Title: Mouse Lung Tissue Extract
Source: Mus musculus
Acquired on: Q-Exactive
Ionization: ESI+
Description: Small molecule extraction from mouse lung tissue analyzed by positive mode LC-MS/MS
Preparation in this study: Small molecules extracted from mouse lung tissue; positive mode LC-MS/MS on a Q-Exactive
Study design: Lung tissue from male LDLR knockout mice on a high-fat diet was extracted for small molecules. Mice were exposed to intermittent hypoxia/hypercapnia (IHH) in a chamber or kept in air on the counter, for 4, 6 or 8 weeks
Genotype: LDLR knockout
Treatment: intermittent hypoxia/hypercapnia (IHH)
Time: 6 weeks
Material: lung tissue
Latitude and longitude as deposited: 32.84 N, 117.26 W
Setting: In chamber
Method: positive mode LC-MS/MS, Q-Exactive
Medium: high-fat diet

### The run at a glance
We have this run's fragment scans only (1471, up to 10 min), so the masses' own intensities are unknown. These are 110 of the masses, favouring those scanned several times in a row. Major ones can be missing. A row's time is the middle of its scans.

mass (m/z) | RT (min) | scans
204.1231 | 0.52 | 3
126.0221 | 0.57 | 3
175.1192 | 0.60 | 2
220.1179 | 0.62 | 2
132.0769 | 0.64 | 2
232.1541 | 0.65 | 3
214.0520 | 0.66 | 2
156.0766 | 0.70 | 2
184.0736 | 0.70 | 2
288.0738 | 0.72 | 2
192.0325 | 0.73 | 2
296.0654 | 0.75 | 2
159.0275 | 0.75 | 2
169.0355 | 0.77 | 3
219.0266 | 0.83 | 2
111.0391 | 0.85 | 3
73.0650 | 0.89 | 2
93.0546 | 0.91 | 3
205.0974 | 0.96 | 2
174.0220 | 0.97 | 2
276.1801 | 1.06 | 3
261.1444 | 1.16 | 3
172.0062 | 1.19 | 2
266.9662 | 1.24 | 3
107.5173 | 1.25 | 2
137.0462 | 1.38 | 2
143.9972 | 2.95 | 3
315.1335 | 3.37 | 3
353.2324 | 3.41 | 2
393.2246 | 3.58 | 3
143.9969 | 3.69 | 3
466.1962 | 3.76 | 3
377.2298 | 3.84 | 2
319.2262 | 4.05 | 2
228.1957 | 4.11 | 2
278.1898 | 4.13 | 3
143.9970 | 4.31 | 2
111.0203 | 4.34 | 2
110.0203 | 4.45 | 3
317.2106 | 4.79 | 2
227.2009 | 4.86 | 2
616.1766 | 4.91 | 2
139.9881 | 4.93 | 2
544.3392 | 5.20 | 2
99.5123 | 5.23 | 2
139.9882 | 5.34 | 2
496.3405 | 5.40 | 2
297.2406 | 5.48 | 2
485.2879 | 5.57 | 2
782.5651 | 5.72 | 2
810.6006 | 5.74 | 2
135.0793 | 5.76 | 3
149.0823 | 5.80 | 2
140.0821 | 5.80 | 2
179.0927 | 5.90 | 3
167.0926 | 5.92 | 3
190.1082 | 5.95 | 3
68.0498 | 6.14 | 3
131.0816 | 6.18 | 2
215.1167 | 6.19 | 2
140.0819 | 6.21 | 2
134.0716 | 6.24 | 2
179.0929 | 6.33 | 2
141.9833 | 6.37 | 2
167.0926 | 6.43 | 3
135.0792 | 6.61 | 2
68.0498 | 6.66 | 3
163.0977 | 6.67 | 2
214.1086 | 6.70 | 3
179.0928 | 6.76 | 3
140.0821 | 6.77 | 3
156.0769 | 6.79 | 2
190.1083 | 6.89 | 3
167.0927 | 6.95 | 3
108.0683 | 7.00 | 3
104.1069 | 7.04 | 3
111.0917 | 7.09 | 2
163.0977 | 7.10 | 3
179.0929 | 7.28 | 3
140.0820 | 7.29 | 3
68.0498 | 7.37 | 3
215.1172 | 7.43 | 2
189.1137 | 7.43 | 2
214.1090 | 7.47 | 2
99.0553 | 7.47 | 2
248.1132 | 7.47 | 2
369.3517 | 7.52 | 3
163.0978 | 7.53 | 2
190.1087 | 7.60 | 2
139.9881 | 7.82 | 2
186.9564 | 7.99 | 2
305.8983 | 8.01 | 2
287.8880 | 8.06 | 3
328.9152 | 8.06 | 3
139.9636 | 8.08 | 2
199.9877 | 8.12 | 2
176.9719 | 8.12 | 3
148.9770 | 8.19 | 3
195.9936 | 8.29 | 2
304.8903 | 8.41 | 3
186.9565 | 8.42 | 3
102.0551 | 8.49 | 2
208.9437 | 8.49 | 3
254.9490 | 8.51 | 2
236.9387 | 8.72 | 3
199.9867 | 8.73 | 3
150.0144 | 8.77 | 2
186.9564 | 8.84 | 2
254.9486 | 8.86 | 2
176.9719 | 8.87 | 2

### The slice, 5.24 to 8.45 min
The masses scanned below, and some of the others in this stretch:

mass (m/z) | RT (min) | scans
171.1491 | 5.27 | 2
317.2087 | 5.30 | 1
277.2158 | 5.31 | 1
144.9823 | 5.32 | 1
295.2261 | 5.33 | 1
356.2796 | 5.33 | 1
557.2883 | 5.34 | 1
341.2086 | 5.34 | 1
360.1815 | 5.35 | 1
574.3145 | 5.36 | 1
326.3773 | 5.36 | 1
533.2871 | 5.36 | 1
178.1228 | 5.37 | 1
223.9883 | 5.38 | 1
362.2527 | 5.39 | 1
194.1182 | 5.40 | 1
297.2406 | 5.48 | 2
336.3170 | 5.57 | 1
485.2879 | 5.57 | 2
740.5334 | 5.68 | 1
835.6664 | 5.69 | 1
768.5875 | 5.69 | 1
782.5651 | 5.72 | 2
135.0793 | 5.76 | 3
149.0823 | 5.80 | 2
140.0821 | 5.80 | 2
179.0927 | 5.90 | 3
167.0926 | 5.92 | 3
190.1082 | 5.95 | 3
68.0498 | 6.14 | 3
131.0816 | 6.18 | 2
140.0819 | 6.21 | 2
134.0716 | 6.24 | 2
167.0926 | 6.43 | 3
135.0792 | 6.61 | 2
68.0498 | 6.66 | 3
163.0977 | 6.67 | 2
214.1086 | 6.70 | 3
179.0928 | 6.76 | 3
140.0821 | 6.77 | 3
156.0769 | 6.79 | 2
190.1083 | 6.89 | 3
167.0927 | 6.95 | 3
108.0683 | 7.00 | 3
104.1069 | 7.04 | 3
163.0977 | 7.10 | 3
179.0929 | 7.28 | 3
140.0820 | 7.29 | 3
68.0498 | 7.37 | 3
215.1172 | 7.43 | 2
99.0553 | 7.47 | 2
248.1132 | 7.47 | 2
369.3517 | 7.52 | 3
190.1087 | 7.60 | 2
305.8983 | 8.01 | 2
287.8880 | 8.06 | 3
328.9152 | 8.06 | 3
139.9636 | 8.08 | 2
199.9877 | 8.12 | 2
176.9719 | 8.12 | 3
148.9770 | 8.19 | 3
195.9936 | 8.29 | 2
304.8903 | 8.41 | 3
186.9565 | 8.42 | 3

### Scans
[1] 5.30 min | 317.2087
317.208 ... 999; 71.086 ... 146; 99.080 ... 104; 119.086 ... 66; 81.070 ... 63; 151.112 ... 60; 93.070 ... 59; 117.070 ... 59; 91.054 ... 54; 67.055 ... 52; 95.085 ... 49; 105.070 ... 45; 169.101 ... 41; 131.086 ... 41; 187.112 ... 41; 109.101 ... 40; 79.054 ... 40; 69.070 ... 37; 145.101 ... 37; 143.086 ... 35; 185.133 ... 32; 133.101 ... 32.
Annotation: Likely formula C18H30O3 ([M+Na]+, ion C18H30NaO3+). (p = 0.74).
Annotated peaks: 67.055 = C5H7+; 69.070 = C5H9+; 71.086 = C5H11+; 79.054 = C6H7+; 81.070 = C6H9+; 91.054 = C7H7+; 93.070 = C7H9+; 95.085 = C7H11+; 99.080 = C6H11O+; 105.070 = C8H9+; 109.101 = C8H13+; 117.070 = C9H9+; 119.086 = C9H11+; 131.086 = C10H11+; 133.101 = C10H13+; 143.086 = C11H11+; 145.101 = C11H13+; 151.112 = C10H15O+; 169.101 = C13H13+; 317.208 = C18H30NaO3+ (precursor)

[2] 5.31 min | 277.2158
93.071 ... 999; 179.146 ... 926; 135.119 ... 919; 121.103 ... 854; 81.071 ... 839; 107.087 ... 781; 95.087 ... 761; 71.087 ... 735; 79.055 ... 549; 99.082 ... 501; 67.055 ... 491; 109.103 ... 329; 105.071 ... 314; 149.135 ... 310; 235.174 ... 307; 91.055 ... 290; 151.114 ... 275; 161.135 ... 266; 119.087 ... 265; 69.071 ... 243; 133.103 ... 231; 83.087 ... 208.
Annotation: Comes out with scan 1, and together they fit one molecule, C18H30O3, as [M+Na]+ there and [M+H-H2O]+ here. Without that clue: Fragments with one fitting formula: 91.055 C7H7+, 83.087 C6H11+, 81.071 C6H9+, 79.055 C6H7+, 71.087 C5H11+, 69.071 C5H9+, 67.055 C5H7+. Commonly read as 91.055 (benzyl or tropylium), though other structures fit.

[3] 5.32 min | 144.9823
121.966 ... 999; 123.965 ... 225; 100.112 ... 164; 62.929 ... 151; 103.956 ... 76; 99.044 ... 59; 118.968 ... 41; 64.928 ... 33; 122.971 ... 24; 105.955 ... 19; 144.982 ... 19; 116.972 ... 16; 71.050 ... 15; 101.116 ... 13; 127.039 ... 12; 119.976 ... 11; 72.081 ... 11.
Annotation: Likely inorganic or metal-containing ion. (p = 0.80)

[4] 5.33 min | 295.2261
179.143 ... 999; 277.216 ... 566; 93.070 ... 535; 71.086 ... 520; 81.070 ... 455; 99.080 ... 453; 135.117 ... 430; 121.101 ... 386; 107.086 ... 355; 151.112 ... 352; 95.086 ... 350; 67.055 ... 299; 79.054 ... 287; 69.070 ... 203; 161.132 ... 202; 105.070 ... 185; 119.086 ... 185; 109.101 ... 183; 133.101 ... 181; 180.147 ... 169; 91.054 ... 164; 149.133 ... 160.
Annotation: Comes out with scan 1, and together they fit one molecule, C18H30O3, as [M+Na]+ there and [M+H]+ here. A weak lead: FA 18:3;O, C18H30O3, [M+H]+. (p = 0.55).
Annotated peaks: 67.055 = C5H7+; 69.070 = C5H9+; 71.086 = C5H11+; 79.054 = C6H7+; 81.070 = C6H9+; 91.054 = C7H7+; 93.070 = C7H9+; 95.086 = C7H11+; 99.080 = C6H11O+; 105.070 = C8H9+; 107.086 = C8H11+; 109.101 = C8H13+; 119.086 = C9H11+; 121.101 = C9H13+; 133.101 = C10H13+; 135.117 = C10H15+; 149.133 = C11H17+; 151.112 = C10H15O+; 161.132 = C12H17+; 179.143 = C12H19O+; 277.216 = C18H29O2+

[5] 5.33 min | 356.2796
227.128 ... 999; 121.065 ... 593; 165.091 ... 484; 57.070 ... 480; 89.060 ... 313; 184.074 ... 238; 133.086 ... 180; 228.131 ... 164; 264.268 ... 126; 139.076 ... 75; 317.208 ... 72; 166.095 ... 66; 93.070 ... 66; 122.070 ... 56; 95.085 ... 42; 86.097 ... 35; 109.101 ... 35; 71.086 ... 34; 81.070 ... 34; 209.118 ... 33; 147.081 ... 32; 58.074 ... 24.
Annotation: [M+NH4]+ of C20H34O4, probably CC(C)(C)CC(C)(C)c1ccc(OCCOCCOCCO)cc1. (p = 0.71). Class: Benzene and substituted derivatives.
Possible structures for C20H34O4 [M+NH4]+ (probability): CC(C)(C)CC(C)(C)c1ccc(OCCOCCOCCO)cc1 71%; not listed 29%
Annotated peaks: 57.070 = C4H9+ (piece *C(C)(C)C); 93.070 = C7H9+; 95.085 = C7H11+; 121.065 = C8H9O+; 139.076 = C8H11O2+; 165.091 = C10H13O2+; 227.128 = C12H19O4+ (piece *c1ccc(OCCOCCOCCO)cc1); 264.268 = C18H34N+

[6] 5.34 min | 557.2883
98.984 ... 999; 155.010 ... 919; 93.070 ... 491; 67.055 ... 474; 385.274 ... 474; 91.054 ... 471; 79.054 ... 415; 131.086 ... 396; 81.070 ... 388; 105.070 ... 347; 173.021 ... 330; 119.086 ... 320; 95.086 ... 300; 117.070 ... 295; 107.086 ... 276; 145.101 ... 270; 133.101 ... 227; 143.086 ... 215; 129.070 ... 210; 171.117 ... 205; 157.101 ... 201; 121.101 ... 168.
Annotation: A weak lead: LPG 22:6, C28H45O9P, [M+H]+. (p = 0.63).
Annotated peaks: 67.055 = C5H7+; 79.054 = C6H7+; 81.070 = C6H9+; 91.054 = C7H7+; 93.070 = C7H9+; 95.086 = C7H11+; 98.984 = H4O4P+; 105.070 = C8H9+; 107.086 = C8H11+; 117.070 = C9H9+; 119.086 = C9H11+; 121.101 = C9H13+; 129.070 = C10H9+; 131.086 = C10H11+; 133.101 = C10H13+; 143.086 = C11H11+; 145.101 = C11H13+; 155.010 = C3H8O5P+; 157.101 = C12H13+; 171.117 = C13H15+; 173.021 = C3H10O6P+

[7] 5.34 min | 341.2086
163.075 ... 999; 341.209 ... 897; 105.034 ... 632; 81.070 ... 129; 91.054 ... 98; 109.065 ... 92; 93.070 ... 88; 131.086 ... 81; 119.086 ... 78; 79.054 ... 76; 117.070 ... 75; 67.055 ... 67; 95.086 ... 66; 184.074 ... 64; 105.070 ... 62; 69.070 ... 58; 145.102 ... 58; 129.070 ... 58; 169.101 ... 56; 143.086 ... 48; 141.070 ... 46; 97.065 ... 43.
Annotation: Likely formula C20H30O3 ([M+Na]+, ion C20H30NaO3+). A better scan would help confirm this. (p = 0.90).
Annotated peaks: 67.055 = C5H7+; 69.070 = C5H9+; 79.054 = C6H7+; 81.070 = C6H9+; 91.054 = C7H7+; 93.070 = C7H9+; 95.086 = C7H11+; 97.065 = C6H9O+; 105.034 = C7H5O+; 105.070 = C8H9+; 109.065 = C7H9O+; 117.070 = C9H9+; 119.086 = C9H11+; 129.070 = C10H9+; 131.086 = C10H11+; 141.070 = C11H9+; 143.086 = C11H11+; 145.102 = C11H13+; 163.075 = C10H11O2+; 169.101 = C13H13+; 341.209 = C20H30NaO3+ (precursor)

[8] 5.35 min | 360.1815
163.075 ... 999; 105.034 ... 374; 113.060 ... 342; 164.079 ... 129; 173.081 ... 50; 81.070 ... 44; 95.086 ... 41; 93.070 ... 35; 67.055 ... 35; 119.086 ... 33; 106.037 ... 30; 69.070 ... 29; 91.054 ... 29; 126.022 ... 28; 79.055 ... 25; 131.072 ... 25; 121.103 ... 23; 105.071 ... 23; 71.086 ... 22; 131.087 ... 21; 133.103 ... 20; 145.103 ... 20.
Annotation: [M+NH4]+ of C20H22O5; best candidate, uncertain: Di(propylene glycol) dibenzoate, CC(COCC(C)OC(=O)c1ccccc1)OC(=O)c1ccccc1. (p = 0.60). Class: Benzene and substituted derivatives.
Possible structures for C20H22O5 [M+NH4]+ (probability): Di(propylene glycol) dibenzoate, CC(COCC(C)OC(=O)c1ccccc1)OC(=O)c1ccccc1 60%; 2-(2-benzoyloxypropoxy)propyl benzoate, CC(COC(=O)c1ccccc1)OCC(C)OC(=O)c1ccccc1 14%; 2-(1-benzoyloxypropan-2-yloxy)propyl benzoate, CC(COC(=O)c1ccccc1)OC(C)COC(=O)c1ccccc1 6%; 3-(3-benzoyloxypropoxy)propyl benzoate, O=C(OCCCOCCCOC(=O)c1ccccc1)c1ccccc1 4%; not listed 16%
Annotated peaks: 81.070 = C6H9+; 95.086 = C7H11+; 105.034 = C7H5O+; 113.060 = C6H9O2+; 163.075 = C10H11O2+; 173.081 = C8H13O4+

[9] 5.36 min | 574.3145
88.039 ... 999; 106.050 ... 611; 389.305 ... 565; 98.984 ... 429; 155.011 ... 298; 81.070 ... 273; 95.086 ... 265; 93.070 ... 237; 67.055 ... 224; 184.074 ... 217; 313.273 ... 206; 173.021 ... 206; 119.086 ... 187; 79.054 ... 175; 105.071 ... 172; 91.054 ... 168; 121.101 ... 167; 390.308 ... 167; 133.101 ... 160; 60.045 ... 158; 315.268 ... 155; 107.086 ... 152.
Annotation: A weak lead: LPS 22:4, C28H48NO9P, [M+H]+. (p = 0.68).
Annotated peaks: 60.045 = C2H6NO+; 67.055 = C5H7+; 79.054 = C6H7+; 81.070 = C6H9+; 88.039 = C3H6NO2+; 91.054 = C7H7+; 93.070 = C7H9+; 95.086 = C7H11+; 98.984 = H4O4P+; 106.050 = C3H8NO3+; 107.086 = C8H11+; 119.086 = C9H11+; 121.101 = C9H13+; 133.101 = C10H13+; 155.011 = C3H8O5P+; 173.021 = C3H10O6P+; 184.074 = C5H15NO4P+; 313.273 = C19H37O3+; 315.268 = C22H35O+; 389.305 = C25H41O3+

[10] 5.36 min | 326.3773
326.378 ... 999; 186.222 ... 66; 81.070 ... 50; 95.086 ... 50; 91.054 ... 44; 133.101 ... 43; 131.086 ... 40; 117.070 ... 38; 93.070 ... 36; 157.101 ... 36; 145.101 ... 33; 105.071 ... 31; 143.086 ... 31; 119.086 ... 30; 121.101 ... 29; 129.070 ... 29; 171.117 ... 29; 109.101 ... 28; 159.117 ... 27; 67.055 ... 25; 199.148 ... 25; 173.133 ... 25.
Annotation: Fragments with one fitting formula: 121.101 C9H13+, 119.086 C9H11+, 117.070 C9H9+, 109.101 C8H13+, 95.086 C7H11+, 93.070 C7H9+, 91.054 C7H7+, 81.070 C6H9+, 67.055 C5H7+. Commonly read as 91.054 (benzyl or tropylium), though other structures fit. Tentative formulas, best first: C22H48N+, score 0.50.

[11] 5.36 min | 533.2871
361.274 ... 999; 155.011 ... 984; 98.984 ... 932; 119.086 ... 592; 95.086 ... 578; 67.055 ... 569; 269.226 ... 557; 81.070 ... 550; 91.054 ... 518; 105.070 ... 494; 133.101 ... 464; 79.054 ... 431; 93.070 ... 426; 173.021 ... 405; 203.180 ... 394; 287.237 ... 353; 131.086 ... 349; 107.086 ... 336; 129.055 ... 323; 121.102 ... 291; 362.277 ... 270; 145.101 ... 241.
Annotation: A weak lead: LPG 20:4, C26H45O9P, [M+H]+. (p = 0.62).
Annotated peaks: 67.055 = C5H7+; 79.054 = C6H7+; 81.070 = C6H9+; 91.054 = C7H7+; 93.070 = C7H9+; 95.086 = C7H11+; 98.984 = H4O4P+; 105.070 = C8H9+; 107.086 = C8H11+; 119.086 = C9H11+; 121.102 = C9H13+; 129.055 = C6H9O3+; 131.086 = C10H11+; 133.101 = C10H13+; 145.101 = C11H13+; 155.011 = C3H8O5P+; 173.021 = C3H10O6P+; 203.180 = C15H23+; 269.226 = C20H29+; 287.237 = C20H31O+; 361.274 = C23H37O3+

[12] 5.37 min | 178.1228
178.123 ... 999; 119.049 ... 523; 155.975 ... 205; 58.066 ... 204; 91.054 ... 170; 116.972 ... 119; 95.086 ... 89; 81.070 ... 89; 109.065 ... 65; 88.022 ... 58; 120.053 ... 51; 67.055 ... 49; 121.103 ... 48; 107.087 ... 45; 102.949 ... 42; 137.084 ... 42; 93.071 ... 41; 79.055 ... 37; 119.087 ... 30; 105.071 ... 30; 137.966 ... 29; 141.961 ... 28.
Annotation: Likely formula C11H16NO ([M]+, ion C11H16NO+). (p = 0.82).
Possible structures for C11H16NO [M]+ (probability): (2-formylphenyl)methyl-trimethylazanium, C[N+](C)(C)Cc1ccccc1C=O 17%; trimethyl(phenacyl)azanium, C[N+](C)(C)CC(=O)c1ccccc1 14%; (3-formylphenyl)methyl-trimethylazanium, C[N+](C)(C)Cc1cccc(C=O)c1 12%; (4-formylphenyl)methyl-trimethylazanium, C[N+](C)(C)Cc1ccc(C=O)cc1 10%; not listed 47%
Annotated peaks: 58.066 = C3H8N+; 67.055 = C5H7+; 79.055 = C6H7+; 81.070 = C6H9+; 91.054 = C7H7+; 93.071 = C7H9+; 95.086 = C7H11+; 105.071 = C8H9+; 109.065 = C7H9O+; 119.049 = C8H7O+; 178.123 = C11H16NO+ (precursor)

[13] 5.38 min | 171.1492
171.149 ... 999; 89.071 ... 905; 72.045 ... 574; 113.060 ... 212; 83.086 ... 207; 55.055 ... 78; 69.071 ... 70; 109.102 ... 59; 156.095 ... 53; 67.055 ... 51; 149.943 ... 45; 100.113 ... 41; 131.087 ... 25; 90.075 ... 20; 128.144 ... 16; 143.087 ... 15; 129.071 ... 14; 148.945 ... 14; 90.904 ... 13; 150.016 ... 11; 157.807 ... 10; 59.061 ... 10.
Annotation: Likely formula C9H18N2O ([M+H]+, ion C9H19N2O+). (p = 0.87).
Possible structures for C9H18N2O [M+H]+ (probability): 3-Cyclohexyl-1,1-dimethylurea, CN(C)C(=O)NC1CCCCC1 13%; not listed 87%
Annotated peaks: 55.055 = C4H7+; 67.055 = C5H7+; 69.071 = C5H9+; 72.045 = C3H6NO+; 83.086 = C6H11+; 89.071 = C3H9N2O+; 100.113 = C6H14N+; 171.149 = C9H19N2O+ (precursor)

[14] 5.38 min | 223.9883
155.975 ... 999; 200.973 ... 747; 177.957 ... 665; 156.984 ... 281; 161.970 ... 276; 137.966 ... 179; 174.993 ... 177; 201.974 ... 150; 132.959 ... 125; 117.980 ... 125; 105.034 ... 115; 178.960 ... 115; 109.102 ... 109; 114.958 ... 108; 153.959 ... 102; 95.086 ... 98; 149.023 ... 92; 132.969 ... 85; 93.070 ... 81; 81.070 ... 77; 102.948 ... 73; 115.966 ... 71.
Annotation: Likely inorganic or metal-containing ion. (p = 0.80)

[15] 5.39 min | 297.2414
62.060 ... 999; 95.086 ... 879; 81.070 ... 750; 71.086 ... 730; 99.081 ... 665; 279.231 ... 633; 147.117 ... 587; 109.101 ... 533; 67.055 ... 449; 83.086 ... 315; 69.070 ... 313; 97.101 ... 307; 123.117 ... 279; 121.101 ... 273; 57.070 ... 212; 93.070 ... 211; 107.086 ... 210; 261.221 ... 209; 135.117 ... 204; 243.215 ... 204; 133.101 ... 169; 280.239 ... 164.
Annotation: Composition C18H33O3+; not identified further. (p = 1.00).
Annotated peaks: 57.070 = C4H9+; 67.055 = C5H7+; 69.070 = C5H9+; 71.086 = C5H11+; 81.070 = C6H9+; 83.086 = C6H11+; 93.070 = C7H9+; 95.086 = C7H11+; 97.101 = C7H13+; 99.081 = C6H11O+; 107.086 = C8H11+; 109.101 = C8H13+; 121.101 = C9H13+; 123.117 = C9H15+; 133.101 = C10H13+; 135.117 = C10H15+; 147.117 = C11H15+; 261.221 = C18H29O+; 279.231 = C18H31O2+

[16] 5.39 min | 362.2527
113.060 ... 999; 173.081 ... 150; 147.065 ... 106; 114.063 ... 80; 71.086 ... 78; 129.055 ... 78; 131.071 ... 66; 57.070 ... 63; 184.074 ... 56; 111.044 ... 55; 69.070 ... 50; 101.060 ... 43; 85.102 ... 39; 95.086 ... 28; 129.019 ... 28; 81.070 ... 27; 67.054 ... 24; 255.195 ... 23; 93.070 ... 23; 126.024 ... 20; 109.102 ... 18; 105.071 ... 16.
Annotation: Tentative formulas, best first: C18H36NO6+, score 0.69. Under C18H36NO6+: peaks explained: 173.081 C8H13O4+, 147.065 C6H11O4+, 131.071 C6H11O3+, 129.055 C6H9O3+, 113.060 C6H9O2+, 111.044 C6H7O2+, 101.060 C5H9O2+, 71.086 C5H11+, 69.070 C5H9+, 57.070 C4H9+.

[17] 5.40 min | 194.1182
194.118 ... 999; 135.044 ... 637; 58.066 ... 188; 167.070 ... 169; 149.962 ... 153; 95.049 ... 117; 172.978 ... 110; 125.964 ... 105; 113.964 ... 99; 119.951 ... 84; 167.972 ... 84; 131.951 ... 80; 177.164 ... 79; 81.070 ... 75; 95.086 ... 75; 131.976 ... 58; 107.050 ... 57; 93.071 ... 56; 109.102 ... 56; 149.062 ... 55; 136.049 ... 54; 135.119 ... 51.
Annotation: Likely formula C11H15NO2 ([M+H]+, ion C11H16NO2+). (p = 0.79).
Annotated peaks: 58.066 = C3H8N+; 81.070 = C6H9+; 93.071 = C7H9+; 95.049 = C6H7O+; 95.086 = C7H11+; 109.102 = C8H13+; 135.044 = C8H7O2+; 194.118 = C11H16NO2+ (precursor)

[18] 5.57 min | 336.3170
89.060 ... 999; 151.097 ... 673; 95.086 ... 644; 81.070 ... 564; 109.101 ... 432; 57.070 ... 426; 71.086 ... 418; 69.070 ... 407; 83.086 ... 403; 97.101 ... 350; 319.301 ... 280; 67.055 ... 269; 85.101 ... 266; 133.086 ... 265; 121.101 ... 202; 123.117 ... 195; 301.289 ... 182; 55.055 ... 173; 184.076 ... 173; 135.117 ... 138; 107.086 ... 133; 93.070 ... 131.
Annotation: Fragments with one fitting formula: 135.117 C10H15+, 123.117 C9H15+, 121.101 C9H13+, 109.101 C8H13+, 107.086 C8H11+, 97.101 C7H13+, 95.086 C7H11+, 93.070 C7H9+, 89.060 C4H9O2+, 85.101 C6H13+, 83.086 C6H11+, 81.070 C6H9+, 71.086 C5H11+, 69.070 C5H9+, 67.055 C5H7+, 57.070 C4H9+, 55.055 C4H7+. Commonly read as 89.060 (polyethylene glycol unit), though other structures fit.

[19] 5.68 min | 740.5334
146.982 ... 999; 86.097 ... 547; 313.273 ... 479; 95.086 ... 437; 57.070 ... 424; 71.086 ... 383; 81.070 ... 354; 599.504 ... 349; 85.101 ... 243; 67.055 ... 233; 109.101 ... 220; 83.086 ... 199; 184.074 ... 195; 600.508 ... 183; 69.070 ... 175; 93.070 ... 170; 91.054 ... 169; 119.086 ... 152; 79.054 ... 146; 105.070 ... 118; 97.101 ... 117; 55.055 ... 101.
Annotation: Fragments with one fitting formula: 119.086 C9H11+, 109.101 C8H13+, 105.070 C8H9+, 97.101 C7H13+, 95.086 C7H11+, 93.070 C7H9+, 91.054 C7H7+, 86.097 C5H12N+, 85.101 C6H13+, 83.086 C6H11+, 81.070 C6H9+, 79.054 C6H7+, 71.086 C5H11+, 69.070 C5H9+, 67.055 C5H7+, 57.070 C4H9+, 55.055 C4H7+. Commonly read as 91.054 (benzyl or tropylium), though other structures fit.

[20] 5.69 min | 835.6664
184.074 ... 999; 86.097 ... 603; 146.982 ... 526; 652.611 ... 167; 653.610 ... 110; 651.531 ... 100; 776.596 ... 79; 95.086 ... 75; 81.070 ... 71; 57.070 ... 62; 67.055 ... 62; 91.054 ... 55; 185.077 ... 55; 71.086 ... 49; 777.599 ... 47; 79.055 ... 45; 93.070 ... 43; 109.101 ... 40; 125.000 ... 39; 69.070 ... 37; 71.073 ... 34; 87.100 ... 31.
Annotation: Ion formula probably C47H93N2NaO6P+. (p = 0.65).
Annotated peaks: 57.070 = C4H9+; 67.055 = C5H7+; 71.086 = C5H11+; 79.055 = C6H7+; 81.070 = C6H9+; 86.097 = C5H12N+; 91.054 = C7H7+; 93.070 = C7H9+; 95.086 = C7H11+; 146.982 = C2H5NaO4P+; 776.596 = C44H84NNaO6P+

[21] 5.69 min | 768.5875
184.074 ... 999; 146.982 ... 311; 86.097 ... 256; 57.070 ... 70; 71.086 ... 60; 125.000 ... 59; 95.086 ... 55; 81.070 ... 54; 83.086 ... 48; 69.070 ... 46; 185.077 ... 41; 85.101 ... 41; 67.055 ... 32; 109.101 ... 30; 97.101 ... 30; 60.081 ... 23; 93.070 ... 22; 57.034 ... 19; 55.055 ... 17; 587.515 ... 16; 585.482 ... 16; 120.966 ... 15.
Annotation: Ion formula probably C44H83NO7P+. (p = 0.85).
Annotated peaks: 57.070 = C4H9+; 69.070 = C5H9+; 71.086 = C5H11+; 81.070 = C6H9+; 83.086 = C6H11+; 85.101 = C6H13+; 86.097 = C5H12N+; 95.086 = C7H11+; 125.000 = C2H6O4P+; 184.074 = C5H15NO4P+

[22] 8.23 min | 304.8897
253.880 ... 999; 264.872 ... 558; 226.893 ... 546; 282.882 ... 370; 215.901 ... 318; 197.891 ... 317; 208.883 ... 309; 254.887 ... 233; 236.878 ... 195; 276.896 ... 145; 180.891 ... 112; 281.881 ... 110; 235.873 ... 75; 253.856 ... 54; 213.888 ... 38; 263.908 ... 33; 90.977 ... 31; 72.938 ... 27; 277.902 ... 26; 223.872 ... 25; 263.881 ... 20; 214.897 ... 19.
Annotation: Likely inorganic or metal-containing ion. (p = 0.80)

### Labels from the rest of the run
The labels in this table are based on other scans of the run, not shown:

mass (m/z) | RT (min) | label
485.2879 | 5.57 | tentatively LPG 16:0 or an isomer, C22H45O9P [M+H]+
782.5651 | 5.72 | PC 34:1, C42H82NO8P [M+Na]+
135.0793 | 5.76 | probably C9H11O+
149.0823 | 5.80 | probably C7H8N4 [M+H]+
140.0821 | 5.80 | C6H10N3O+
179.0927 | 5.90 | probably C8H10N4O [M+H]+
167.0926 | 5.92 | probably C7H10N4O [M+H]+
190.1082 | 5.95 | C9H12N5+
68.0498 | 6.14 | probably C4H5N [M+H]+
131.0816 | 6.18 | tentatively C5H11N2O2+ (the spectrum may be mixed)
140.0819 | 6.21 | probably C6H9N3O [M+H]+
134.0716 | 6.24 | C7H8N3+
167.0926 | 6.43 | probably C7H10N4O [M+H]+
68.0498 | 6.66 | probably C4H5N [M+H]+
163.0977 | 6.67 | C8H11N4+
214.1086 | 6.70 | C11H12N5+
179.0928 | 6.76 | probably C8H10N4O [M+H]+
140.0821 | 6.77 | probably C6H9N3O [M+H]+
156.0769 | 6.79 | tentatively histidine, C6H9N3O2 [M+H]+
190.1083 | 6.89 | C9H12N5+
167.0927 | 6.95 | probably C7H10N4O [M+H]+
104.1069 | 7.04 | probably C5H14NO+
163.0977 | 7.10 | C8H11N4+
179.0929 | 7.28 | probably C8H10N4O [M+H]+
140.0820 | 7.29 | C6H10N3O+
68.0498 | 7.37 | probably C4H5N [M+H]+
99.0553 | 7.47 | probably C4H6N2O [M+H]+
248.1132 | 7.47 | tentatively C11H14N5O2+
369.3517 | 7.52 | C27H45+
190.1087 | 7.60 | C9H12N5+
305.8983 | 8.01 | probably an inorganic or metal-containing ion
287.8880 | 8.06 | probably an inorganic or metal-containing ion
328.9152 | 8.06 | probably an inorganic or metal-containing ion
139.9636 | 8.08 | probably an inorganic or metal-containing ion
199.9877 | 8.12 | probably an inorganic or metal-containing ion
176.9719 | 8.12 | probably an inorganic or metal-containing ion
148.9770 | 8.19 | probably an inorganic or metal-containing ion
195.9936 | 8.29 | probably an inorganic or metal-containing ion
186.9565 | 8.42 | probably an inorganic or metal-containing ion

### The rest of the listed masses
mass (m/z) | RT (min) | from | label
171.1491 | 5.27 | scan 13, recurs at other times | probably C9H18N2O [M+H]+ (perhaps background, or a peak's tail)
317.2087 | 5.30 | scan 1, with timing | probably [M+Na]+ of the molecule that gives 295.2261 (tentatively FA 18:3;O)
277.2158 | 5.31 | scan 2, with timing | probably [M+H-H2O]+ of the molecule that gives 295.2261 (tentatively FA 18:3;O)
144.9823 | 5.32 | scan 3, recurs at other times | probably an inorganic or metal-containing ion (perhaps background, or a peak's tail)
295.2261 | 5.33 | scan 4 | tentatively FA 18:3;O, C18H30O3 [M+H]+
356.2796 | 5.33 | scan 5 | likely CC(C)(C)CC(C)(C)c1ccc(OCCOCCOCCO)cc1, C20H34O4 [M+NH4]+, usually a lab contaminant
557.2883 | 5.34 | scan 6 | tentatively LPG 22:6, C28H45O9P [M+H]+
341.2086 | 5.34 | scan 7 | probably C20H30O3 [M+Na]+
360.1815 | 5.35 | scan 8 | tentatively Di(propylene glycol) dibenzoate, C20H22O5 [M+NH4]+, usually a lab contaminant
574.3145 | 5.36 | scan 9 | tentatively LPS 22:4, C28H48NO9P [M+H]+
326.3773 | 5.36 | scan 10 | no label
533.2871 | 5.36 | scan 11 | tentatively LPG 20:4, C26H45O9P [M+H]+
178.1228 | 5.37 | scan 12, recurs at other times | probably C11H16NO [M]+ (perhaps background, or a peak's tail)
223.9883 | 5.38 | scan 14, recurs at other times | probably an inorganic or metal-containing ion (perhaps background, or a peak's tail)
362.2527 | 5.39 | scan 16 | no label
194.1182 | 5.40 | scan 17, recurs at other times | probably C11H15NO2 [M+H]+ (perhaps background, or a peak's tail)
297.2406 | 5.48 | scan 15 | C18H33O3+
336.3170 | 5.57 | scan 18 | no label
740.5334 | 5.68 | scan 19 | no label
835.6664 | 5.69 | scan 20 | tentatively C47H93N2NaO6P+
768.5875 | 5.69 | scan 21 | tentatively C44H83NO7P+
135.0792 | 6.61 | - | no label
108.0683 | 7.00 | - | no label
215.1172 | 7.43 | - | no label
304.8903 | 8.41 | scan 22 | probably an inorganic or metal-containing ion

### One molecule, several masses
- At 5.33 min, 3 masses probably come from one molecule, tentatively FA 18:3;O (C18H30O3): 295.2261 [M+H]+, 317.2087 [M+Na]+ and 277.2158 [M+H-H2O]+.